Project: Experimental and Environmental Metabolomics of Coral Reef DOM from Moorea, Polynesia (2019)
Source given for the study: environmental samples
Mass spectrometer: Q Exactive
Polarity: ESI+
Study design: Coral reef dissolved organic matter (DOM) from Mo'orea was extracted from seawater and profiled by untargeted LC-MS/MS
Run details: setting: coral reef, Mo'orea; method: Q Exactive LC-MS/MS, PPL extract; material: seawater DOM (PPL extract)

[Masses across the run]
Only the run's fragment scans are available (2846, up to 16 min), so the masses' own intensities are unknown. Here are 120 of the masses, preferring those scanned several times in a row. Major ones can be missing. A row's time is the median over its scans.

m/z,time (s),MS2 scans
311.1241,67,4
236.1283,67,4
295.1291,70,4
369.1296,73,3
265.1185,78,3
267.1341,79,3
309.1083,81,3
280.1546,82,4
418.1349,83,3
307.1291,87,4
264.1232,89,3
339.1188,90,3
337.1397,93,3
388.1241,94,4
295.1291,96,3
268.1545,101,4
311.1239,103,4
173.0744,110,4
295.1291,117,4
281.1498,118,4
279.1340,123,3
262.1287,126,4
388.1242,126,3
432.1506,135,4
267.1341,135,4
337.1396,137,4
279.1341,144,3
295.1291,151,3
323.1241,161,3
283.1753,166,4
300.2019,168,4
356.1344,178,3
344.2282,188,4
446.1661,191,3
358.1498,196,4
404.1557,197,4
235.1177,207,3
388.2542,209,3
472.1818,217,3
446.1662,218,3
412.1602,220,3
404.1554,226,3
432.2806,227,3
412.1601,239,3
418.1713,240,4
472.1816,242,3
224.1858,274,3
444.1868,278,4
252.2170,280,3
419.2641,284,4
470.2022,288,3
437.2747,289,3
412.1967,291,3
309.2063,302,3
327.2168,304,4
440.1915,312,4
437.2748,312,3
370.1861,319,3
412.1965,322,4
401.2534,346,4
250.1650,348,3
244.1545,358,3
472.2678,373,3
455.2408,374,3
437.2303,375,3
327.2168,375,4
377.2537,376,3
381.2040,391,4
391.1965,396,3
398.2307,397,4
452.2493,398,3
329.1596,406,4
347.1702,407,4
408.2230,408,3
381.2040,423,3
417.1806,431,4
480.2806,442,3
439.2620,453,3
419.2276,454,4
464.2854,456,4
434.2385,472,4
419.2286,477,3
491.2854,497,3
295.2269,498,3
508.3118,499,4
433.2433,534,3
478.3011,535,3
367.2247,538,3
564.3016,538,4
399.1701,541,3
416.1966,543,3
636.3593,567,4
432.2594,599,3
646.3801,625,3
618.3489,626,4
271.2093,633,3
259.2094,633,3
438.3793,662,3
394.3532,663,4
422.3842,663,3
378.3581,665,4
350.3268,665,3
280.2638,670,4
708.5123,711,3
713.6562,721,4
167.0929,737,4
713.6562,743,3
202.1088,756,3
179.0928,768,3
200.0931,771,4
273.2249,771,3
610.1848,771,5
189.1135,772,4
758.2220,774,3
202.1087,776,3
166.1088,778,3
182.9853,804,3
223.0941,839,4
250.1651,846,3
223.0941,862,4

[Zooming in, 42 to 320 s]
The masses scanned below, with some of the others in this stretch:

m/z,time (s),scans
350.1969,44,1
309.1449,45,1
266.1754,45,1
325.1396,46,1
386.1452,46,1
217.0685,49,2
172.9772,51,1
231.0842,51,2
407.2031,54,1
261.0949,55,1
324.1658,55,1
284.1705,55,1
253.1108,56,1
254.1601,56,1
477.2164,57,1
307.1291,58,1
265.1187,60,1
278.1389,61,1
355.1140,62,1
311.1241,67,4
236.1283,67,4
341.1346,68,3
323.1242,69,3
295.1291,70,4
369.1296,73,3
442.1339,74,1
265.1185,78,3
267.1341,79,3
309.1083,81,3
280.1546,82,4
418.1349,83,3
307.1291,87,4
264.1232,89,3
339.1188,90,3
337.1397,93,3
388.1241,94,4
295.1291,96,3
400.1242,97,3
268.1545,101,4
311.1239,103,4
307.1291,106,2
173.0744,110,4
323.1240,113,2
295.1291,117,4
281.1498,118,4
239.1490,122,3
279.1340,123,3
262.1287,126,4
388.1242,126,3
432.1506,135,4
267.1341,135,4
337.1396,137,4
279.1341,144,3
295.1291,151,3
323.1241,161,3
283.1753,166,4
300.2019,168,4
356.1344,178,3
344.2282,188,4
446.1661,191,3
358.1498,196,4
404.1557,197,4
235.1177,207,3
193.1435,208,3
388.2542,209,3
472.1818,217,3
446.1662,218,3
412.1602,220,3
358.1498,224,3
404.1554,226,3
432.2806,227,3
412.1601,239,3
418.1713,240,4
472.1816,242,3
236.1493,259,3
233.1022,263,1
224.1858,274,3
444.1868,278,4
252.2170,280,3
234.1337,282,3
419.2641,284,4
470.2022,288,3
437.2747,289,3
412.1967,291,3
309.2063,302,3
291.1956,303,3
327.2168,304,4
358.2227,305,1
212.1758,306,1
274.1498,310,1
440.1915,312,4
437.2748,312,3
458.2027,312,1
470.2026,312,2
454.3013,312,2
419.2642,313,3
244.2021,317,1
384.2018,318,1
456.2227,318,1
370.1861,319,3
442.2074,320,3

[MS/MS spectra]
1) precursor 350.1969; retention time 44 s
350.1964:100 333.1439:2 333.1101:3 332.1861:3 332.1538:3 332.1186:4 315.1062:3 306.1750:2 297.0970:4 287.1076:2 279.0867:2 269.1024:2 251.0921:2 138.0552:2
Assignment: Likely formula C19H27NO5 ([M+H]+, ion C19H28NO5+). A better scan would help confirm this. Confidence 0.72.
Assigned peaks: m/z 138.0552 C7H8NO2+; m/z 251.0921 C13H15O5+ loss of C6H13N; m/z 332.1861 C19H26NO4+ loss of H2O; m/z 350.1964 C19H28NO5+ precursor

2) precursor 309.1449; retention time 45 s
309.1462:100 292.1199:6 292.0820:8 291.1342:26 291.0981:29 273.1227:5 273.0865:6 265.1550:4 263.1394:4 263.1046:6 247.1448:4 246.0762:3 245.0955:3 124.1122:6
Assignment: Ion formula C15H21N2O5+; adduct and structure open. A better scan would help confirm this.

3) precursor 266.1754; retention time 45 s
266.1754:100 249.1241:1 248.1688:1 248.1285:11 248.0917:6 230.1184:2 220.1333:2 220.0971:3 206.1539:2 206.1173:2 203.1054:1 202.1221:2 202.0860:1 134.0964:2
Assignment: Ion formula C15H24NO3+; adduct and structure open. A better scan would help confirm this.

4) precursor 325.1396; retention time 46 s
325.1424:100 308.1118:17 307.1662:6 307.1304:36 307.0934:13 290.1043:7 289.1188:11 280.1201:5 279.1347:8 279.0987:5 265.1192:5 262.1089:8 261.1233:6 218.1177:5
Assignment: Precursor loses 2 H2O to 289.1188, CH2O2 to 279.1347, C2H4O2 to 265.1192, CH2O2 + H2O to 261.1233.

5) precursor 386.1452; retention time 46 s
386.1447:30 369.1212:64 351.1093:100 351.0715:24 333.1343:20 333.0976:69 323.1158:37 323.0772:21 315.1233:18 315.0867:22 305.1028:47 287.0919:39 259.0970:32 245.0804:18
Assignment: Likely formula C17H20O9 ([M+NH4]+, ion C17H24NO9+). Confidence 0.98.
Assigned peaks: m/z 245.0804 C14H13O4+; m/z 259.0970 C15H15O4+; m/z 287.0919 C16H15O5+; m/z 305.1028 C16H17O6+; m/z 315.0867 C17H15O6+; m/z 323.0772 C15H15O8+; m/z 333.0976 C17H17O7+ loss of 2 H2O + NH3; m/z 386.1447 C17H24NO9+ precursor

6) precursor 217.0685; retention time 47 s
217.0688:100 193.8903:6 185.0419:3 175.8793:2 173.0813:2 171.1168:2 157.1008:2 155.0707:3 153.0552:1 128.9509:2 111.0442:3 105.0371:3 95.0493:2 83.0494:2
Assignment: Likely formula C7H14O6 ([M+Na]+, ion C7H14NaO6+).

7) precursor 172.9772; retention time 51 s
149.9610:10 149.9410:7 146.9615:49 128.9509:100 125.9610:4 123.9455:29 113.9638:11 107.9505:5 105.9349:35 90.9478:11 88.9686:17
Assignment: Reads as inorganic or metal-containing ion. Confidence 0.80.

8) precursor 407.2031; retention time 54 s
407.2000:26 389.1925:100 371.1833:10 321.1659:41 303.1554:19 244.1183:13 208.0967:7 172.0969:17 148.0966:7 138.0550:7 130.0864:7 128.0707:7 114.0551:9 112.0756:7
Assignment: Precursor loses H2O to 389.1925. Ranked ion formulas (unconfirmed): C17H31N2O9+, score 0.83. If right, neutral C17H30N2O9, [M+H]+. If C17H31N2O9+: assigned product ions: 389.1925 C17H29N2O8+, 321.1659 C13H25N2O7+, 303.1554 C13H23N2O6+, 244.1183 C11H18NO5+, 208.0967 C11H14NO3+, 172.0969 C8H14NO3+, 148.0966 C6H14NO3+, 138.0550 C7H8NO2+, 130.0864 C6H12NO2+, 128.0707 C6H10NO2+, 114.0551 C5H8NO2+, 112.0756 C6H10NO+.

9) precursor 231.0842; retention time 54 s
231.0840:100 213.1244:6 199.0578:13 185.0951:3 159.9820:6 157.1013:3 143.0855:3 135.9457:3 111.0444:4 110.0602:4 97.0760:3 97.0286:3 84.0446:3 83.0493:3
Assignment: Precursor loses CH4O to 199.0578. Low-mass fragments fit 157.1013 C12H13+, 143.0855 C11H11+, 110.0602 C6H8NO+, 97.0760 C5H9N2+, 84.0446 C4H6NO+.

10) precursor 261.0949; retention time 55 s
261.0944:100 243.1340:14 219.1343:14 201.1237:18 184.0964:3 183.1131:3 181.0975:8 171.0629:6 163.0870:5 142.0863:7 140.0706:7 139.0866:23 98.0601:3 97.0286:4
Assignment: Tentative composition C9H18NaO7+. A better scan would help confirm this.

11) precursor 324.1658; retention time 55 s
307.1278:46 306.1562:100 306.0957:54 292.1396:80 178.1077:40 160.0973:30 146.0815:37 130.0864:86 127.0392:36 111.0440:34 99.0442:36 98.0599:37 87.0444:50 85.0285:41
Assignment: Likely formula C13H25NO8 ([M+H]+, ion C13H26NO8+). Confidence 0.73.
Assigned peaks: m/z 85.0285 C4H5O2+; m/z 87.0444 C4H7O2+; m/z 98.0599 C5H8NO+; m/z 99.0442 C5H7O2+; m/z 111.0440 C6H7O2+; m/z 127.0392 C6H7O3+; m/z 130.0864 C6H12NO2+; m/z 146.0815 C6H12NO3+; m/z 160.0973 C7H14NO3+; m/z 178.1077 C7H16NO4+; m/z 292.1396 C12H22NO7+ loss of CH4O

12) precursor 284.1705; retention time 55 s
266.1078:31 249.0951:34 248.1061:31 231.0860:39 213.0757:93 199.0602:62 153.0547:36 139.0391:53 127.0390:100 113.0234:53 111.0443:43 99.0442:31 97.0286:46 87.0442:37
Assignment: Tentative composition C11H26NO7+. Another ion of the same compound would help confirm this. Confidence 0.78.
Assigned peaks: m/z 87.0442 C4H7O2+; m/z 97.0286 C5H5O2+; m/z 99.0442 C5H7O2+; m/z 111.0443 C6H7O2+; m/z 113.0234 C5H5O3+; m/z 127.0390 C6H7O3+; m/z 139.0391 C7H7O3+; m/z 153.0547 C8H9O3+

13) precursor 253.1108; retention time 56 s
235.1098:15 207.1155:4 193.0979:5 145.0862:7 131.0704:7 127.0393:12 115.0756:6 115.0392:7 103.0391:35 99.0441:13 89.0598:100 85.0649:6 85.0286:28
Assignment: Low-mass fragments fit 145.0862 C7H13O3+, 131.0704 C6H11O3+, 115.0756 C6H11O2+, 103.0391 C4H7O3+, 89.0598 C4H9O2+, 85.0649 C5H9O+. Ranked ion formulas (unconfirmed): C10H21O5S+, score 0.21.

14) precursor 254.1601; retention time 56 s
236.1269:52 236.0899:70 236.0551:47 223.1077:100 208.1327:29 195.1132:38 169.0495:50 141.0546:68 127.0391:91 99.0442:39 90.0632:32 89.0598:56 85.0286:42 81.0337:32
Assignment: Ion formula C10H24NO6+; adduct and structure open. A better scan would help confirm this.

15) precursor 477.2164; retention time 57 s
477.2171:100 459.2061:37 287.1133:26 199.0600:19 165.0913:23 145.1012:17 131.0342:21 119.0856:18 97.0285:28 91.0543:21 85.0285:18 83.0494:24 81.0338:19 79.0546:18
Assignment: Precursor loses H2O to 459.2061. Low-mass fragments fit 165.0913 C10H13O2+, 145.1012 C11H13+, 131.0342 C5H7O4+, 119.0856 C9H11+, 97.0285 C5H5O2+, 91.0543 C7H7+, 85.0285 C4H5O2+, 83.0494 C5H7O+, 81.0338 C5H5O+, 79.0546 C6H7+. Ranked ion formulas (unconfirmed): C23H33N4O5S+, score 0.38.

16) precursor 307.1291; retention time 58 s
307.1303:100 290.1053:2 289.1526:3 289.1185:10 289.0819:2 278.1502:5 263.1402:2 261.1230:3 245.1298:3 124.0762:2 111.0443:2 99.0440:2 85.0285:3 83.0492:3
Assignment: Likely formula C15H18N2O5 ([M+H]+, ion C15H19N2O5+). Confidence 0.72.
Assigned peaks: m/z 83.0492 C5H7O+; m/z 85.0285 C4H5O2+; m/z 99.0440 C5H7O2+; m/z 111.0443 C6H7O2+; m/z 124.0762 C7H10NO+; m/z 261.1230 C14H17N2O3+ loss of CH2O2; m/z 263.1402 C14H19N2O3+ loss of CO2; m/z 289.1185 C15H17N2O4+ loss of H2O; m/z 307.1303 C15H19N2O5+ precursor

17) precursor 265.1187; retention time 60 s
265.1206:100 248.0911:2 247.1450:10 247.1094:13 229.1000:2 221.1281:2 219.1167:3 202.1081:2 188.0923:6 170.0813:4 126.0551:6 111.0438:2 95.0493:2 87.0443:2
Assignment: Precursor loses NH3 to 248.0911, CO2 to 221.1281. Low-mass fragments fit 170.0813 C8H12NO3+, 126.0551 C6H8NO2+, 111.0438 C6H7O2+, 95.0493 C6H7O+, 87.0443 C4H7O2+.

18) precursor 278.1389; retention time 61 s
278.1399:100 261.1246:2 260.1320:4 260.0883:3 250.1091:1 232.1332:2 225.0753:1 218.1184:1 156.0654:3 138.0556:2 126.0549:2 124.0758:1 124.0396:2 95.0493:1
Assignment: Tentative composition C15H20NO4+. Confidence 0.81.
Assigned peaks: m/z 95.0493 C6H7O+; m/z 124.0396 C6H6NO2+; m/z 124.0758 C7H10NO+; m/z 126.0549 C6H8NO2+; m/z 138.0556 C7H8NO2+; m/z 156.0654 C7H10NO3+; m/z 218.1184 C13H16NO2+ loss of C2H4O2; m/z 232.1332 C14H18NO2+ loss of CH2O2; m/z 278.1399 C15H20NO4+ precursor

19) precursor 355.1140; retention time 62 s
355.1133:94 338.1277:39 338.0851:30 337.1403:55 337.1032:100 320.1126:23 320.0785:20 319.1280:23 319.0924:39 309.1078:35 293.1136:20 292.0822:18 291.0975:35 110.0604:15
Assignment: Likely formula C15H18N2O8 ([M+H]+, ion C15H19N2O8+). Confidence 0.85.
Assigned peaks: m/z 110.0604 C6H8NO+; m/z 291.0975 C14H15N2O5+ loss of CH2O2 + H2O; m/z 292.0822 C14H14NO6+ loss of CH5NO2; m/z 293.1136 C14H17N2O5+ loss of CH2O3; m/z 309.1078 C14H17N2O6+ loss of CH2O2; m/z 319.0924 C15H15N2O6+ loss of 2 H2O; m/z 337.1032 C15H17N2O7+ loss of H2O; m/z 355.1133 C15H19N2O8+ precursor

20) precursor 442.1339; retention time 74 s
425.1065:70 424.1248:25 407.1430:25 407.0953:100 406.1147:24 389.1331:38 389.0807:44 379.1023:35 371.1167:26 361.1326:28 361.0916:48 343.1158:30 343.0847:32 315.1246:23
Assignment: Best formula C18H29NO6S2 as [M+Na]+; not identified further.
Assigned peaks: m/z 315.1246 C13H24NaO5S+; m/z 379.1023 C17H24NaO4S2+ loss of CH5NO2; m/z 389.1331 C17H27NO5S2+•; m/z 425.1065 C18H26NaO6S2+ loss of NH3

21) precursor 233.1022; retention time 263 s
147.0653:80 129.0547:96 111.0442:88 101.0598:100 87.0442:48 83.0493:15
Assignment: Likely formula C10H16O6 ([M+H]+, ion C10H17O6+). Confidence 0.96.
Structure candidates for C10H16O6 [M+H]+, most likely first: 6-(3-carboxypropoxy)-6-oxohexanoic acid, O=C(O)CCCCC(=O)OCCCC(=O)O (0.21); 3-ethyl-2,2-dihydroxy-1,4-dioxecane-5,10-dione, CCC1OC(=O)CCCCC(=O)OC1(O)O (0.04); 2,2-dihydroxy-1,6-dioxacyclododecane-7,12-dione, O=C1CCCCC(=O)OC(O)(O)CCCO1 (0.03); not listed (0.72)
Assigned peaks: m/z 83.0493 C5H7O+; m/z 87.0442 C4H7O2+; m/z 101.0598 C5H9O2+; m/z 111.0442 C6H7O2+; m/z 147.0653 C6H11O4+ loss of C4H6O2

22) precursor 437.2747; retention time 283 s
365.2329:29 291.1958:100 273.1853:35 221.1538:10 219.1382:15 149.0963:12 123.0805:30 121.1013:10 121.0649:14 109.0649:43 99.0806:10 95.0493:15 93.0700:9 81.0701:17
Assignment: Likely formula C21H40O9 ([M+H]+, ion C21H41O9+). Confidence 0.98.
Assigned peaks: m/z 81.0701 C6H9+; m/z 93.0700 C7H9+; m/z 95.0493 C6H7O+; m/z 99.0806 C6H11O+; m/z 109.0649 C7H9O+; m/z 121.0649 C8H9O+; m/z 121.1013 C9H13+; m/z 123.0805 C8H11O+; m/z 149.0963 C10H13O+; m/z 219.1382 C14H19O2+; m/z 221.1538 C14H21O2+; m/z 273.1853 C18H25O2+; m/z 291.1958 C18H27O3+; m/z 365.2329 C21H33O5+

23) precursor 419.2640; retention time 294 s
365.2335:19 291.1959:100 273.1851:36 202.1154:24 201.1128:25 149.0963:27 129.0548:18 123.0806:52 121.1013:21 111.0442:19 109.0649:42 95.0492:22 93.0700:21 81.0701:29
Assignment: Likely formula C21H38O8 ([M+H]+, ion C21H39O8+). Confidence 0.95.
Assigned peaks: m/z 81.0701 C6H9+; m/z 93.0700 C7H9+; m/z 95.0492 C6H7O+; m/z 109.0649 C7H9O+; m/z 111.0442 C6H7O2+; m/z 121.1013 C9H13+; m/z 123.0806 C8H11O+; m/z 149.0963 C10H13O+; m/z 201.1128 C10H17O4+; m/z 273.1851 C18H25O2+; m/z 291.1959 C18H27O3+; m/z 365.2335 C21H33O5+ loss of 3 H2O

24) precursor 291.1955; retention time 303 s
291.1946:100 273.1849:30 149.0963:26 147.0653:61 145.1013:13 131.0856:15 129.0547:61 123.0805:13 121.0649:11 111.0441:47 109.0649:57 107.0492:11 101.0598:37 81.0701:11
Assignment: Ion formula C18H27O3+; adduct and structure open. Confidence 0.99.
Assigned peaks: m/z 81.0701 C6H9+; m/z 101.0598 C5H9O2+; m/z 107.0492 C7H7O+; m/z 109.0649 C7H9O+; m/z 111.0441 C6H7O2+; m/z 121.0649 C8H9O+; m/z 123.0805 C8H11O+; m/z 131.0856 C10H11+; m/z 145.1013 C11H13+; m/z 149.0963 C10H13O+; m/z 273.1849 C18H25O2+ loss of H2O; m/z 291.1946 C18H27O3+ precursor

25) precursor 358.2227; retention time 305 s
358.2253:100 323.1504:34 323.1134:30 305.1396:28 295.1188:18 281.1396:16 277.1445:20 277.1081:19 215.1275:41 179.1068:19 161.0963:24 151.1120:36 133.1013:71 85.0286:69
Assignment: Level 3: CAR 11:2;O2 | C18H31NO6 | [M+H]+. The places of the oxygens and of any double bond are not determined.
Assigned peaks: m/z 85.0286 C4H5O2+; m/z 133.1013 C10H13+; m/z 151.1120 C10H15O+; m/z 161.0963 C11H13O+; m/z 179.1068 C11H15O2+; m/z 215.1275 C11H19O4+; m/z 277.1445 C16H21O4+; m/z 358.2253 C18H32NO6+ precursor

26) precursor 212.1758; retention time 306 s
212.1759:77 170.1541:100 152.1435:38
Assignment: Likely formula C11H21N3O ([M+H]+, ion C11H22N3O+). Confidence 0.82.
Assigned peaks: m/z 152.1435 C10H18N+ loss of CH4N2O; m/z 170.1541 C10H20NO+ loss of CH2N2; m/z 212.1759 C11H22N3O+ precursor

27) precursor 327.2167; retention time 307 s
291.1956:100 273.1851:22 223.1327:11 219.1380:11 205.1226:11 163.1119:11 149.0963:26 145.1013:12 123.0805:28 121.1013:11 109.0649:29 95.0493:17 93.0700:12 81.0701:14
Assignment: Likely formula C18H30O5 ([M+H]+, ion C18H31O5+). Confidence 0.84.
Assigned peaks: m/z 81.0701 C6H9+; m/z 93.0700 C7H9+; m/z 95.0493 C6H7O+; m/z 109.0649 C7H9O+; m/z 121.1013 C9H13+; m/z 123.0805 C8H11O+; m/z 145.1013 C11H13+; m/z 149.0963 C10H13O+; m/z 163.1119 C11H15O+; m/z 223.1327 C13H19O3+; m/z 273.1851 C18H25O2+ loss of 3 H2O; m/z 291.1956 C18H27O3+ loss of 2 H2O

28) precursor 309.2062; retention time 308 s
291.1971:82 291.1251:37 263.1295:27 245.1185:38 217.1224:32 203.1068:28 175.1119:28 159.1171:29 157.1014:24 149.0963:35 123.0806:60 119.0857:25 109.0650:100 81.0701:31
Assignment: Tentatively 16-B1-PhytoP (LMFA02030004), CCC(O)C=CC1=C(CCCCCCCC(=O)O)C(=O)CC1 or a related isomer (C18H28O4, [M+H]+). Confidence 0.51.
Assigned peaks: m/z 81.0701 C6H9+; m/z 109.0650 C7H9O+; m/z 119.0857 C9H11+; m/z 123.0806 C8H11O+; m/z 149.0963 C10H13O+; m/z 157.1014 C12H13+; m/z 159.1171 C12H15+; m/z 175.1119 C12H15O+

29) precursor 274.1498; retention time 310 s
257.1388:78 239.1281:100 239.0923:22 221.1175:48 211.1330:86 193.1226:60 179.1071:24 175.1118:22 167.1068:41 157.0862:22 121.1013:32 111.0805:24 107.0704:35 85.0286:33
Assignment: Low-mass fragments fit 107.0704 C4H11O3+.

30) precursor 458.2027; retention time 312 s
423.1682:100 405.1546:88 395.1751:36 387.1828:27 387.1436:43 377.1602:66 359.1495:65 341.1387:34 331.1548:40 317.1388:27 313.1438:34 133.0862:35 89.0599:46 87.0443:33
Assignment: Likely formula C21H28O10 ([M+NH4]+, ion C21H32NO10+). Confidence 0.97.
Assigned peaks: m/z 87.0443 C4H7O2+; m/z 89.0599 C4H9O2+; m/z 133.0862 C6H13O3+; m/z 313.1438 C19H21O4+; m/z 317.1388 C18H21O5+; m/z 331.1548 C19H23O5+; m/z 341.1387 C20H21O5+; m/z 359.1495 C20H23O6+; m/z 377.1602 C20H25O7+; m/z 387.1436 C21H23O7+; m/z 405.1546 C21H25O8+ loss of 2 H2O + NH3

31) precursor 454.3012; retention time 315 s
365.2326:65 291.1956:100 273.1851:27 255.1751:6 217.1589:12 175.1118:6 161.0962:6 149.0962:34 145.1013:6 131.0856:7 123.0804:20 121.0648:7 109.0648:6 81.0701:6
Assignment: Ion formula C21H44NO9+; adduct and structure open. Another ion of the same compound would help confirm this. Confidence 0.90.
Assigned peaks: m/z 81.0701 C6H9+; m/z 109.0648 C7H9O+; m/z 121.0648 C8H9O+; m/z 123.0804 C8H11O+; m/z 131.0856 C10H11+; m/z 145.1013 C11H13+; m/z 149.0962 C10H13O+; m/z 161.0962 C11H13O+; m/z 175.1118 C12H15O+; m/z 217.1589 C15H21O+; m/z 291.1956 C18H27O3+; m/z 365.2326 C21H33O5+

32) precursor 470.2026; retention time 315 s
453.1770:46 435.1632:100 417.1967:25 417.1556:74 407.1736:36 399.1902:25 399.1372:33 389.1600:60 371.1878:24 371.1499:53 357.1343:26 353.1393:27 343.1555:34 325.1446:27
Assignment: Ion formula C22H32NO10+; adduct and structure open. Confidence 1.00.
Assigned peaks: m/z 325.1446 C20H21O4+; m/z 353.1393 C21H21O5+; m/z 357.1343 C20H21O6+; m/z 371.1499 C21H23O6+; m/z 389.1600 C21H25O7+; m/z 399.1902 C19H29NO8+•; m/z 417.1556 C22H25O8+ loss of 2 H2O + NH3; m/z 453.1770 C22H29O10+ loss of NH3

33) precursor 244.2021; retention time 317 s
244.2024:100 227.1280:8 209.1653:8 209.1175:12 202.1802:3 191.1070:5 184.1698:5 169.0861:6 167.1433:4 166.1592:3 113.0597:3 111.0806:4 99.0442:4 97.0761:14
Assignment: Tentatively 11-(diaminomethylideneamino)undecanoic acid, NC(N)=NCCCCCCCCCCC(=O)O or a related isomer (C12H25N3O2, [M+H]+). Confidence 0.51.
Structure candidates for C12H25N3O2 [M+H]+, most likely first: 11-(diaminomethylideneamino)undecanoic acid, NC(N)=NCCCCCCCCCCC(=O)O (0.35); not listed (0.65)
Assigned peaks: m/z 97.0761 C5H9N2+; m/z 99.0442 C5H7O2+; m/z 111.0806 C7H11O+; m/z 113.0597 C6H9O2+; m/z 166.1592 C11H20N+ loss of CH6N2O2; m/z 167.1433 C11H19O+ loss of CH7N3O; m/z 184.1698 C11H22NO+ loss of CH4N2O; m/z 202.1802 C11H24NO2+ loss of CH2N2; m/z 209.1653 C12H21N2O+ loss of H2O + NH3; m/z 244.2024 C12H26N3O2+ precursor

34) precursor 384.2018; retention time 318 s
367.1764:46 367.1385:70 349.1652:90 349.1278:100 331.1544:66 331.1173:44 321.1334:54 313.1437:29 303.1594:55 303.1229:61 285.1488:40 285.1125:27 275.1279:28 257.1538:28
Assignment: Likely formula C19H26O7 ([M+NH4]+, ion C19H30NO7+). Confidence 0.99.
Assigned peaks: m/z 257.1538 C17H21O2+; m/z 275.1279 C16H19O4+; m/z 285.1125 C17H17O4+; m/z 285.1488 C18H21O3+; m/z 303.1229 C17H19O5+; m/z 303.1594 C18H23O4+; m/z 313.1437 C19H21O4+; m/z 321.1334 C17H21O6+; m/z 331.1544 C19H23O5+ loss of 2 H2O + NH3; m/z 349.1652 C19H25O6+ loss of H2O + NH3; m/z 367.1764 C19H27O7+ loss of NH3

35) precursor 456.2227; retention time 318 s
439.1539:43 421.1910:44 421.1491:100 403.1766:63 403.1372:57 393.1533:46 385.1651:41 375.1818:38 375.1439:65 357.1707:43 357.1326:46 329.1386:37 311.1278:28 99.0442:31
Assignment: Likely formula C22H30O9 ([M+NH4]+, ion C22H34NO9+). Confidence 0.93.
Assigned peaks: m/z 99.0442 C5H7O2+; m/z 311.1278 C19H19O4+; m/z 329.1386 C19H21O5+; m/z 357.1326 C20H21O6+; m/z 357.1707 C21H25O5+; m/z 375.1439 C20H23O7+; m/z 375.1818 C21H27O6+; m/z 385.1651 C22H25O6+; m/z 403.1766 C22H27O7+ loss of 2 H2O + NH3

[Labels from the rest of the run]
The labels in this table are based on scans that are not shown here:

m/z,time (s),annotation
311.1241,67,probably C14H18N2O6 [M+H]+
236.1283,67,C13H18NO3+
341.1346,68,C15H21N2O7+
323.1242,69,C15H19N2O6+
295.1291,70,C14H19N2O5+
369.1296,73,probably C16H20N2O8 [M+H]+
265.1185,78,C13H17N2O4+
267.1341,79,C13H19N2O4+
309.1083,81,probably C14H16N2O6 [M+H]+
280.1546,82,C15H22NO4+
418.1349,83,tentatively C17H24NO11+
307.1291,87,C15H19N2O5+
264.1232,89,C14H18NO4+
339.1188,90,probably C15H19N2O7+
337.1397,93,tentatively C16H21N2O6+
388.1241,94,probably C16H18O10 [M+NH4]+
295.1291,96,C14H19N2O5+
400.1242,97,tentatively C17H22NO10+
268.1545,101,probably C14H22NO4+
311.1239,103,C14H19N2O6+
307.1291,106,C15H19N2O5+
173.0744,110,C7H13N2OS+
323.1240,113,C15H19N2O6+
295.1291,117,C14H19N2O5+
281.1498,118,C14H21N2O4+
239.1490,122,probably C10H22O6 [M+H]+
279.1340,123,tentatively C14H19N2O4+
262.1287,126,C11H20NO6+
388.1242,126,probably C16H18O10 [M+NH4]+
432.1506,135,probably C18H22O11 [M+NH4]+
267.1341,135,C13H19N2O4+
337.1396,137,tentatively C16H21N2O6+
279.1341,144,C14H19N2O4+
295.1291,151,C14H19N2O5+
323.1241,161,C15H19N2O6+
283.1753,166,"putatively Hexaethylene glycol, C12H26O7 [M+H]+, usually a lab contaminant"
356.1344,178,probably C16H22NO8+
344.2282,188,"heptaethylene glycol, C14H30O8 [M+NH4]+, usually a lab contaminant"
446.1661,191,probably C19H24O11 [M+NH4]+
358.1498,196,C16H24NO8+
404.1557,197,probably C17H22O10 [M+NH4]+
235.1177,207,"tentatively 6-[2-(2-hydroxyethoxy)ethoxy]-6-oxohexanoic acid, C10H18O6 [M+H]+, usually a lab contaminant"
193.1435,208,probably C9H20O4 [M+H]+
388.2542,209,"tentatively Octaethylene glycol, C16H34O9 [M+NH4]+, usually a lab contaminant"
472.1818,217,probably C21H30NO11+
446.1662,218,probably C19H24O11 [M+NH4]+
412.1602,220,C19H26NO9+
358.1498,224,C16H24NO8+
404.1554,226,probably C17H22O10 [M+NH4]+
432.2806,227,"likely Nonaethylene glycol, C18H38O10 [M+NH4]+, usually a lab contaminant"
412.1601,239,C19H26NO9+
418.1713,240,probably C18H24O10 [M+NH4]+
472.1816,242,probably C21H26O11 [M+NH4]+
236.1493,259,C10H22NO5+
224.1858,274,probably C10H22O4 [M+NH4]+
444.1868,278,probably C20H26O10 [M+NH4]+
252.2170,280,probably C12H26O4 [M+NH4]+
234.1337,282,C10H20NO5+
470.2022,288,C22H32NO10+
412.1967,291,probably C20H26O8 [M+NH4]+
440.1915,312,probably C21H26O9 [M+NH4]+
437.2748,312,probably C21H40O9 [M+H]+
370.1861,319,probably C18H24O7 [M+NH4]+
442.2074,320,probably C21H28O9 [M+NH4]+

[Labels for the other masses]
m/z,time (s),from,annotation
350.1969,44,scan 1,probably C19H27NO5 [M+H]+
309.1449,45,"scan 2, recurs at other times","probably C15H21N2O5+ (perhaps background, or a peak's tail)"
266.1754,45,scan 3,probably C15H24NO3+
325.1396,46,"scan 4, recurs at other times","unknown (perhaps background, or a peak's tail)"
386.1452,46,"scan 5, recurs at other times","probably C17H20O9 [M+NH4]+ (perhaps background, or a peak's tail)"
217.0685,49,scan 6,probably C7H14O6 [M+Na]+
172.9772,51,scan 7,probably an inorganic or metal-containing ion
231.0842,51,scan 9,unknown
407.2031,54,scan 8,unknown
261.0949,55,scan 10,tentatively C9H18NaO7+
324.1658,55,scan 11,probably C13H25NO8 [M+H]+
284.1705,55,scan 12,tentatively C11H26NO7+
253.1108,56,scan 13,unknown
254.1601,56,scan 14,probably C10H24NO6+
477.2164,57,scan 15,unknown
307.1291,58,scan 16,probably C15H18N2O5 [M+H]+
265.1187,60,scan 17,unknown
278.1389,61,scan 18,tentatively C15H20NO4+
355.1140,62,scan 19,probably C15H18N2O8 [M+H]+
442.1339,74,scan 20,probably C18H29NO6S2 [M+Na]+
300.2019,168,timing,"probably [M+NH4]+ of the molecule that gives 283.1753 (putatively Hexaethylene glycol), usually a lab contaminant"
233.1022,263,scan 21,probably C10H16O6 [M+H]+
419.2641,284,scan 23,probably C21H38O8 [M+H]+
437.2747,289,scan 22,probably C21H40O9 [M+H]+
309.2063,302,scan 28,"tentatively 16-B1-PhytoP (LMFA02030004) or an isomer, C18H28O4 [M+H]+"
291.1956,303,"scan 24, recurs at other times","C18H27O3+ (perhaps background, or a peak's tail)"
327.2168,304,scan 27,probably C18H30O5 [M+H]+
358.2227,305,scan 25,"CAR 11:2;O2, C18H31NO6 [M+H]+"
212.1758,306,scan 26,probably C11H21N3O [M+H]+
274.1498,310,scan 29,unknown
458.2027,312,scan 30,probably C21H28O10 [M+NH4]+
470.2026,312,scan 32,C22H32NO10+
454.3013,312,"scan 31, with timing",probably [M+NH4]+ of the molecule that gives 437.2748 (C21H40O9)
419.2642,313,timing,probably [M+H-H2O]+ of the molecule that gives 437.2748 (C21H40O9)
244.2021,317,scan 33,"tentatively 11-(diaminomethylideneamino)undecanoic acid or an isomer, C12H25N3O2 [M+H]+"
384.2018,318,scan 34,probably C19H26O7 [M+NH4]+
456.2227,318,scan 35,probably C22H30O9 [M+NH4]+

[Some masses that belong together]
- At 166 s, 2 masses probably come from one molecule, putatively Hexaethylene glycol (C12H26O7), usually a lab contaminant: 283.1753 [M+H]+ and 300.2019 [M+NH4]+.
- At 312 s, 3 masses probably come from one molecule, C21H40O9: 437.2748 [M+H]+, 454.3013 [M+NH4]+ and 419.2642 [M+H-H2O]+.